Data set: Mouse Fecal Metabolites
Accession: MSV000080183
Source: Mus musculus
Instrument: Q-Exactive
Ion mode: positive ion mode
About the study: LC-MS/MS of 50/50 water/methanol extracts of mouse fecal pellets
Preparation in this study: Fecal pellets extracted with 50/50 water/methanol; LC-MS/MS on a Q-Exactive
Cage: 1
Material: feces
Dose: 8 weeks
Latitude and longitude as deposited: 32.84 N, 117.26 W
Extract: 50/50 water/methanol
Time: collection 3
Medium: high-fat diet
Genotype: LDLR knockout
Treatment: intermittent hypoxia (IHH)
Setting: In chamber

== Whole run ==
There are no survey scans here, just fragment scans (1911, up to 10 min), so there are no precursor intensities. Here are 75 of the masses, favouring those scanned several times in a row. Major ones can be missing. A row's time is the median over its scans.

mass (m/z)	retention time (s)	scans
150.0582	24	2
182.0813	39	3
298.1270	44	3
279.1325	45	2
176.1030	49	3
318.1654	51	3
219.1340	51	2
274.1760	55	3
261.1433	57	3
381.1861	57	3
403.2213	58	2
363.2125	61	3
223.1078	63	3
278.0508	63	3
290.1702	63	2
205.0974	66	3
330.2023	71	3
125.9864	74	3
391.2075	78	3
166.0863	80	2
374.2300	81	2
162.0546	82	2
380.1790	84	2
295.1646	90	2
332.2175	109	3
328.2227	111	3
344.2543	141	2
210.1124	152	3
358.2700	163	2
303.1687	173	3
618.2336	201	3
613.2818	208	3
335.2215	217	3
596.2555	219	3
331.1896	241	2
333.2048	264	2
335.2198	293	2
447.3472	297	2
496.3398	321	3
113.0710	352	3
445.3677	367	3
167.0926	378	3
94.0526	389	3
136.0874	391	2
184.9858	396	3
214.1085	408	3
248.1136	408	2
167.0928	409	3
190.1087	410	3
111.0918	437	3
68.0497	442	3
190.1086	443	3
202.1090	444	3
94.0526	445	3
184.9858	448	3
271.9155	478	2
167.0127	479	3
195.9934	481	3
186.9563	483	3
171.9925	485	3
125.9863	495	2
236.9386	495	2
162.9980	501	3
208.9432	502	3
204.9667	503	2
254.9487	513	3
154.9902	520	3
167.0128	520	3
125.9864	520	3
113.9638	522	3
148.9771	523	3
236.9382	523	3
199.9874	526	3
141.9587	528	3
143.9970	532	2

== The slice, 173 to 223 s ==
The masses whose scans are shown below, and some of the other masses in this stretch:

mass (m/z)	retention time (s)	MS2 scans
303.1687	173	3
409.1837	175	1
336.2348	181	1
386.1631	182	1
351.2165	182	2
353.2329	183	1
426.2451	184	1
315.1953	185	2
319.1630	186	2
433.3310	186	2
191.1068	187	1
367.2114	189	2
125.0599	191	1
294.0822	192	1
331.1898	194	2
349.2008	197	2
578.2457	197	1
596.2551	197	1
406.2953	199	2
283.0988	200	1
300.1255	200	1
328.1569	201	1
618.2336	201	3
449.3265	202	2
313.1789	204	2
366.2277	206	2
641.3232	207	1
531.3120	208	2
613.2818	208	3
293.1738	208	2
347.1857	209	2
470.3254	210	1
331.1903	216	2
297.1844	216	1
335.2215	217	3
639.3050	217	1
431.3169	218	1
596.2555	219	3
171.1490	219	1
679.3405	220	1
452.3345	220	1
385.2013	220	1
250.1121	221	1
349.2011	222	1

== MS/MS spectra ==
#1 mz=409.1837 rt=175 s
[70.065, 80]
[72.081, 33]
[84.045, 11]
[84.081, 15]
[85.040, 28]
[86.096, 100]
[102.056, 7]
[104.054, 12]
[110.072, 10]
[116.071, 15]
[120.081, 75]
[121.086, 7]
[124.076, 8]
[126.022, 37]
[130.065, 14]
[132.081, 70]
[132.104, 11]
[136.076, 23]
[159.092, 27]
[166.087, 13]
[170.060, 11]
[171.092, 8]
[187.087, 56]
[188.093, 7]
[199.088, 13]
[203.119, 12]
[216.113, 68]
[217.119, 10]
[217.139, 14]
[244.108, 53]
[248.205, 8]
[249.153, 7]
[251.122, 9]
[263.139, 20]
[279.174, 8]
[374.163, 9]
Fragments with one fitting formula: 171.092 C11H11N2+, 159.092 C10H11N2+, 136.076 C8H10NO+, 132.081 C9H10N+, 130.065 C9H8N+, 124.076 C7H10NO+, 120.081 C8H10N+, 116.071 C5H10NO2+, 86.096 C5H12N+, 85.040 C3H5N2O+, 84.081 C5H10N+, 84.045 C4H6NO+, 72.081 C4H10N+, 70.065 C4H8N+. Possible markers: 159.092 (tryptophan immonium), 136.076 (tyrosine immonium), 120.081 (phenylalanine immonium). No confident formula. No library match.

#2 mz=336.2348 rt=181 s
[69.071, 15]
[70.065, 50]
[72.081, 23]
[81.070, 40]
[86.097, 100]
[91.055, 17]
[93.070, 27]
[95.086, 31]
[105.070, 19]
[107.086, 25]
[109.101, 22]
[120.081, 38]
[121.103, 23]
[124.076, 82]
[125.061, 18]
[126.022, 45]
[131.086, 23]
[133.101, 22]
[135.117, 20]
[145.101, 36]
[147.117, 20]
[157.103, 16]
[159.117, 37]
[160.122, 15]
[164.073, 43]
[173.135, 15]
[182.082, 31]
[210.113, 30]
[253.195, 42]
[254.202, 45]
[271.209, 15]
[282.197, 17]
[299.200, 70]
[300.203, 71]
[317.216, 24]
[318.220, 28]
Fragments with one fitting formula: 159.117 C12H15+, 147.117 C11H15+, 145.101 C11H13+, 135.117 C10H15+, 133.101 C10H13+, 131.086 C10H11+, 120.081 C8H10N+, 109.101 C8H13+, 107.086 C8H11+, 105.070 C8H9+, 95.086 C7H11+, 93.070 C7H9+, 91.055 C7H7+, 86.097 C5H12N+, 81.070 C6H9+, 72.081 C4H10N+, 70.065 C4H8N+, 69.071 C5H9+. Possible markers: 120.081 (phenylalanine immonium), 91.055 (benzyl or tropylium), 86.097 (leucine or isoleucine immonium). No confident formula. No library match.

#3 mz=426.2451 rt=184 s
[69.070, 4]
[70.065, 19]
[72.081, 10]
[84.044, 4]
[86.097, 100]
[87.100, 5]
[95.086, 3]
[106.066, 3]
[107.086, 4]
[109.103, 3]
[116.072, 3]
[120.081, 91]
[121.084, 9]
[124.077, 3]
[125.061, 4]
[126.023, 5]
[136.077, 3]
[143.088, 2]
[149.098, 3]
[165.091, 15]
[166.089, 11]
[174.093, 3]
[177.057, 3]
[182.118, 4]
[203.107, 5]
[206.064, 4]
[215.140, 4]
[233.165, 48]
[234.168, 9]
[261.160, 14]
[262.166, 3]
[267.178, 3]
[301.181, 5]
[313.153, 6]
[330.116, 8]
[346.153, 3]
Fragments with one fitting formula: 120.081 C8H10N+, 86.097 C5H12N+, 72.081 C4H10N+, 70.065 C4H8N+. Possible markers: 120.081 (phenylalanine immonium), 86.097 (leucine or isoleucine immonium), 70.065 (proline immonium). No confident formula. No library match.

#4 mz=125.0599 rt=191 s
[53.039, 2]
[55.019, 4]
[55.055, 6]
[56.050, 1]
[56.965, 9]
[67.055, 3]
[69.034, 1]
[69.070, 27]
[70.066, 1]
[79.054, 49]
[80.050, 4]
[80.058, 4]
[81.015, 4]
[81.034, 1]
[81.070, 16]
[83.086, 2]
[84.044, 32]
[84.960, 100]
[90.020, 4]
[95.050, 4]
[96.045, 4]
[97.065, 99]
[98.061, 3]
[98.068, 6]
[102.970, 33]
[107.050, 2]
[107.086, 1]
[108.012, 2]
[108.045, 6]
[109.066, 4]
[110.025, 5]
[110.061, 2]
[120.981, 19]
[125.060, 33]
Ion formula C7H9O2+; adduct and structure open. Confidence 0.94.
Assigned peaks: 55.055 = C4H7+ | 69.070 = C5H9+ | 79.054 = C6H7+ | 81.070 = C6H9+ | 95.050 = C6H7O+ | 97.065 = C6H9O+ | 125.060 = C7H9O2+ precursor

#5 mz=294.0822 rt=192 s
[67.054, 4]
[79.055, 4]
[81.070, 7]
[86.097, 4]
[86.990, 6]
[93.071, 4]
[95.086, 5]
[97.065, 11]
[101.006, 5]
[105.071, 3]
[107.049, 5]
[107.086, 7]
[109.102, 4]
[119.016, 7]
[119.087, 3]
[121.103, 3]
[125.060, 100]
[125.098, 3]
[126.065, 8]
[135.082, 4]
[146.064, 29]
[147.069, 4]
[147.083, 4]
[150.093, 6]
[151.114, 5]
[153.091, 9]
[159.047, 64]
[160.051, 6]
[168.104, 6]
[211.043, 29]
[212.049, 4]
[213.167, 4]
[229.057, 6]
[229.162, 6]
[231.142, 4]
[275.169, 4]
Fragments with one fitting formula: 81.070 C6H9+. Formula candidates: C11H20NO4S2+, score 0.16. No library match.

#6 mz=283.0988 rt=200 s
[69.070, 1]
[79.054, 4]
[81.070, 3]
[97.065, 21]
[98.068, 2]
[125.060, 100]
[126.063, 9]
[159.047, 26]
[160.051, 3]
Best ion formula, uncertain: C14H19O4S+. Confidence 0.70.
Assigned peaks: 97.065 = C6H9O+ | 125.060 = C7H9O2+ | 159.047 = C7H11O2S+

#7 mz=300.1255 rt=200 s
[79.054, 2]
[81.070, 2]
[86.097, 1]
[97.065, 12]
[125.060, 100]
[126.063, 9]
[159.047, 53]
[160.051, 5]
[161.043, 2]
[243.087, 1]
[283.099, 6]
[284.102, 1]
Formula candidates: C14H22NO4S+, score 0.68. Assuming C14H22NO4S+: fragment formulas: 283.099 C14H19O4S+, 159.047 C7H11O2S+, 125.060 C7H9O2+, 97.065 C6H9O+. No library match.

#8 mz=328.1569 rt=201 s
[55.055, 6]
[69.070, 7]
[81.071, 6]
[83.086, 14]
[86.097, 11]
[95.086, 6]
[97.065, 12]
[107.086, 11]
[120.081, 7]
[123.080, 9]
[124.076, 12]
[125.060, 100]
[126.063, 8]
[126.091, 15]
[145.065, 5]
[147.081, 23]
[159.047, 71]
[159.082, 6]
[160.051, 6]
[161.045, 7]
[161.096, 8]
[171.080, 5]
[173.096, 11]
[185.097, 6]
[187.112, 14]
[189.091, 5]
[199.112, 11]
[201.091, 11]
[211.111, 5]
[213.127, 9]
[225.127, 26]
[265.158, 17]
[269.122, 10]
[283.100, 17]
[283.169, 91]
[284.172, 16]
Mass differences fit C2H7N to 283.100. Fragments with one fitting formula: 120.081 C8H10N+, 107.086 C8H11+, 95.086 C7H11+, 86.097 C5H12N+, 83.086 C6H11+, 81.071 C6H9+, 69.070 C5H9+, 55.055 C4H7+. No confident formula. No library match.

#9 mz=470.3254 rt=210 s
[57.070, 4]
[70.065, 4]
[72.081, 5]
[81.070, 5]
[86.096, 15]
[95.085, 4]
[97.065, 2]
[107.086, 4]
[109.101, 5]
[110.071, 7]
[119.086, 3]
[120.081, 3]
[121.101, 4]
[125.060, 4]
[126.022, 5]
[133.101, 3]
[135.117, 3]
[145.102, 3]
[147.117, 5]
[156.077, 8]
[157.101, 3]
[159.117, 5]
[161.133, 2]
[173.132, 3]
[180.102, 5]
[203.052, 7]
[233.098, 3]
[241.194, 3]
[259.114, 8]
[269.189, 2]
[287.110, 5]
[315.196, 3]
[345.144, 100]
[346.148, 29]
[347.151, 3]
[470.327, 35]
Fragments with one fitting formula: 156.077 C6H10N3O2+, 86.096 C5H12N+, 72.081 C4H10N+. Possible markers: 86.096 (leucine or isoleucine immonium). No confident formula. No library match.

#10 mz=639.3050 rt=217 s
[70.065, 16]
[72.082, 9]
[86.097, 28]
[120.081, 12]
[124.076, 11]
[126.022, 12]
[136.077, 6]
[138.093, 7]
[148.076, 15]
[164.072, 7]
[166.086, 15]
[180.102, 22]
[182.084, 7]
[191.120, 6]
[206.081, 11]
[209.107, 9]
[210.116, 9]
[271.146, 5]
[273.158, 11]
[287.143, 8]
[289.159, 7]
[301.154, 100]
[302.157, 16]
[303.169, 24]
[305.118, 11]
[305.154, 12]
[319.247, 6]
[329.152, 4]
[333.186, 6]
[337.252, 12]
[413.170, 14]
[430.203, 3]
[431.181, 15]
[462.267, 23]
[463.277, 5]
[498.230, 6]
Fragments with one fitting formula: 120.081 C8H10N+, 86.097 C5H12N+, 72.082 C4H10N+, 70.065 C4H8N+. Possible markers: 86.097 (leucine or isoleucine immonium), 70.065 (proline immonium). No confident formula. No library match.

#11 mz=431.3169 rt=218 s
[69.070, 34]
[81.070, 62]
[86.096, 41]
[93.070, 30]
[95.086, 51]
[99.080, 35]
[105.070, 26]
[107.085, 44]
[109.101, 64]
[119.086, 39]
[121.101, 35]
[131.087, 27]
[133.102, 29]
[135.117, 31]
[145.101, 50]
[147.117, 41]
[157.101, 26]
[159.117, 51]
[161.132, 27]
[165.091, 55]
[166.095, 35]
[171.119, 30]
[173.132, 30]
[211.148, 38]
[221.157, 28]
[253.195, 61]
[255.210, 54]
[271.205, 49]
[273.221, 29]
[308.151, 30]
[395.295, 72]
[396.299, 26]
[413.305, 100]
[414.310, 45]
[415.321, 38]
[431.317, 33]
Mass differences fit H2O to 413.305, 2 H2O to 395.295. Fragments with one fitting formula: 173.132 C13H17+, 161.132 C12H17+, 159.117 C12H15+, 157.101 C12H13+, 147.117 C11H15+, 145.101 C11H13+, 135.117 C10H15+, 133.102 C10H13+, 121.101 C9H13+, 119.086 C9H11+, 109.101 C8H13+, 107.085 C8H11+, 105.070 C8H9+, 95.086 C7H11+, 93.070 C7H9+, 86.096 C5H12N+, 81.070 C6H9+, 69.070 C5H9+. Possible markers: 86.096 (leucine or isoleucine immonium). No confident formula. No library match.

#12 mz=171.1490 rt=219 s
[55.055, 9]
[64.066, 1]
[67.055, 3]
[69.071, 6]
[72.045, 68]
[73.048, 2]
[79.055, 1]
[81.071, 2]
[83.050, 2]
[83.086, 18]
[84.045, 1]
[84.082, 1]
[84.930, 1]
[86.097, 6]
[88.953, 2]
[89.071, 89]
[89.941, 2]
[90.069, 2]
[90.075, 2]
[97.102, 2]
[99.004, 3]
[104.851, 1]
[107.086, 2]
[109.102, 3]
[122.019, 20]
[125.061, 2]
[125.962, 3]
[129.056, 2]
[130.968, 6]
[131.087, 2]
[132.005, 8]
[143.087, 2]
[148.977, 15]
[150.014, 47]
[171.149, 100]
[M+H]+ of C9H18N2O; best candidate, uncertain: 3-Cyclohexyl-1,1-dimethylurea, CN(C)C(=O)NC1CCCCC1. Confidence 0.63. Class: Organic carbonic acids and derivatives.
Assigned peaks: 55.055 = C4H7+ | 69.071 = C5H9+ | 72.045 = C3H6NO+ | 83.086 = C6H11+ | 86.097 = C5H12N+ | 89.071 = C3H9N2O+ | 171.149 = C9H19N2O+ precursor
Ranked candidates for C9H18N2O [M+H]+: 3-Cyclohexyl-1,1-dimethylurea, CN(C)C(=O)NC1CCCCC1 (0.63) | not listed (0.37)

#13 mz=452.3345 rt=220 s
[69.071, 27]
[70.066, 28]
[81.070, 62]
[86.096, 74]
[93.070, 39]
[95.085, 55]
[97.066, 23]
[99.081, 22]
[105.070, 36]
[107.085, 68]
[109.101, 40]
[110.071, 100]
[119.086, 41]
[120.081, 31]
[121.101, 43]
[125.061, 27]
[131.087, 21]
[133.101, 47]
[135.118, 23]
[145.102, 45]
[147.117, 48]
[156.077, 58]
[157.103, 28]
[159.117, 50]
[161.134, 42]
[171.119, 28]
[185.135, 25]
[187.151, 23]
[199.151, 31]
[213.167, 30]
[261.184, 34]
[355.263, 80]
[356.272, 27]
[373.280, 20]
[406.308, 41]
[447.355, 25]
Best ion formula, uncertain: C26H46NO5+. Confidence 0.74. Class: Steroids and steroid derivatives.
Assigned peaks: 69.071 = C5H9+ | 70.066 = C4H8N+ | 81.070 = C6H9+ | 86.096 = C5H12N+ | 93.070 = C7H9+ | 95.085 = C7H11+ | 97.066 = C6H9O+ | 99.081 = C6H11O+ | 105.070 = C8H9+ | 107.085 = C8H11+ | 109.101 = C8H13+ | 119.086 = C9H11+ | 120.081 = C8H10N+ | 121.101 = C9H13+ | 133.101 = C10H13+ | 145.102 = C11H13+ | 147.117 = C11H15+ | 159.117 = C12H15+ | 261.184 = C17H25O2+ | 355.263 = C24H35O2+ | 356.272 = C24H36O2+• | 406.308 = C25H42O4+•

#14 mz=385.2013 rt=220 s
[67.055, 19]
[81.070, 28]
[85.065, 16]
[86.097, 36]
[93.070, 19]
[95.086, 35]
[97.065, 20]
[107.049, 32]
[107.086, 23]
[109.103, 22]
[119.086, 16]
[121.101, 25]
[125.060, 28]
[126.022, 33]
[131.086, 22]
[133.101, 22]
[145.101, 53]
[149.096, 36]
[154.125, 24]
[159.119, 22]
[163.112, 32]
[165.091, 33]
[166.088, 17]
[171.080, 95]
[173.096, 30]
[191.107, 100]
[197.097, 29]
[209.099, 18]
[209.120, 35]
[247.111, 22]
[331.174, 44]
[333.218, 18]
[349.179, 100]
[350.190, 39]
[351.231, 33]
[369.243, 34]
Mass differences fit 2 H2O to 349.179. Fragments with one fitting formula: 145.101 C11H13+, 133.101 C10H13+, 131.086 C10H11+, 125.060 C7H9O2+, 121.101 C9H13+, 119.086 C9H11+, 107.086 C8H11+, 95.086 C7H11+, 93.070 C7H9+, 86.097 C5H12N+, 81.070 C6H9+, 67.055 C5H7+. Possible markers: 86.097 (leucine or isoleucine immonium). No confident formula. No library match.

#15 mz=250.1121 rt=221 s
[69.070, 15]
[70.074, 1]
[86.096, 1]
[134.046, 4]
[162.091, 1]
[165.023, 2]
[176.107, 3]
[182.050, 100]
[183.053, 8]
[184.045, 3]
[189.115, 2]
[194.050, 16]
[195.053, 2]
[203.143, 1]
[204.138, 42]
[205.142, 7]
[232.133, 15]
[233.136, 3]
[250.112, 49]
[M+H]+ of C11H15N5S; best candidate, uncertain: N-(3-methylbut-2-enyl)-2-methylsulfanyl-7H-purin-6-amine, CSc1nc(NCC=C(C)C)c2[nH]cnc2n1. Confidence 0.69. Class: Imidazopyrimidines.
Assigned peaks: 69.070 = C5H9+ | 182.050 = C6H8N5S+ | 194.050 = C7H8N5S+ | 250.112 = C11H16N5S+ precursor
Ranked candidates for C11H15N5S [M+H]+: N-(3-methylbut-2-enyl)-2-methylsulfanyl-7H-purin-6-amine, CSc1nc(NCC=C(C)C)c2[nH]cnc2n1 (0.69) | not listed (0.31)

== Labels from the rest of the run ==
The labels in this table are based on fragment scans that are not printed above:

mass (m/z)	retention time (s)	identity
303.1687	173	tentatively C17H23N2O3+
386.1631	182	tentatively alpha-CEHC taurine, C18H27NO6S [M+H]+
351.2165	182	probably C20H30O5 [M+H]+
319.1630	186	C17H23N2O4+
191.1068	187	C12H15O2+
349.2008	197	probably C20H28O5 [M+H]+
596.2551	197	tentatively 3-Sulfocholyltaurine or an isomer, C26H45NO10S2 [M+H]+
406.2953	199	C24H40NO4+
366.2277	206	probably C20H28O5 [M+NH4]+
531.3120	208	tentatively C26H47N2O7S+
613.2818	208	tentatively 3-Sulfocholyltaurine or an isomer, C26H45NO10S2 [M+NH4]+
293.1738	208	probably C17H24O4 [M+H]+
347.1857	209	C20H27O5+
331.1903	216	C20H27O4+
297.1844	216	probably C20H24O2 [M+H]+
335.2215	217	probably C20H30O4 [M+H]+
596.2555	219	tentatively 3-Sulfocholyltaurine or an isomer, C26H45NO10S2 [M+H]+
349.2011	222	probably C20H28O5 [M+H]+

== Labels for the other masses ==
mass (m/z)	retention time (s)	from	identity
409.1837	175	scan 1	unlabelled
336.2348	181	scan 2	unlabelled
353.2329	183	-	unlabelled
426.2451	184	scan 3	unlabelled
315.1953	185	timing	probably [M+H-2H2O]+ of the molecule that gives 351.2165 (C20H30O5)
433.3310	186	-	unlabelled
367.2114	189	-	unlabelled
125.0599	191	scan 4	C7H9O2+
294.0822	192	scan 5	unlabelled
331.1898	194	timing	probably [M+H-H2O]+ of the molecule that gives 349.2008 (C20H28O5)
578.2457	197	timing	probably [M+H-H2O]+ of the molecule that gives 596.2551 (tentatively 3-Sulfocholyltaurine or an isomer)
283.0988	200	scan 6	tentatively C14H19O4S+
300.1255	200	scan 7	unlabelled
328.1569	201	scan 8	unlabelled
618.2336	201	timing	probably [M+Na]+ of the molecule that gives 596.2551 (tentatively 3-Sulfocholyltaurine or an isomer)
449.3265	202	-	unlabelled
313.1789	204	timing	probably [M+H-2H2O]+ of the molecule that gives 366.2277 (C20H28O5)
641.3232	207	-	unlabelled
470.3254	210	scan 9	unlabelled
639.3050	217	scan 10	unlabelled
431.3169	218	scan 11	unlabelled
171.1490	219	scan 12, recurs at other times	tentatively 3-Cyclohexyl-1,1-dimethylurea, C9H18N2O [M+H]+ (perhaps background, or a peak's tail)
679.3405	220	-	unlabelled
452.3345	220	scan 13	tentatively C26H46NO5+
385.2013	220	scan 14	unlabelled
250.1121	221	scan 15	tentatively N-(3-methylbut-2-enyl)-2-methylsulfanyl-7H-purin-6-amine, C11H15N5S [M+H]+

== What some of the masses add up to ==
- At 182 s, 2 masses probably come from one molecule, C20H30O5: 351.2165 [M+H]+ and 315.1953 [M+H-2H2O]+.
- At 197 s, 2 masses probably come from one molecule, C20H28O5: 349.2008 [M+H]+ and 331.1898 [M+H-H2O]+.
- At 197 s, 3 masses probably come from one molecule, tentatively 3-Sulfocholyltaurine or an isomer (C26H45NO10S2): 596.2551 [M+H]+, 618.2336 [M+Na]+ and 578.2457 [M+H-H2O]+.
- At 206 s, 2 masses probably come from one molecule, C20H28O5: 366.2277 [M+NH4]+ and 313.1789 [M+H-2H2O]+.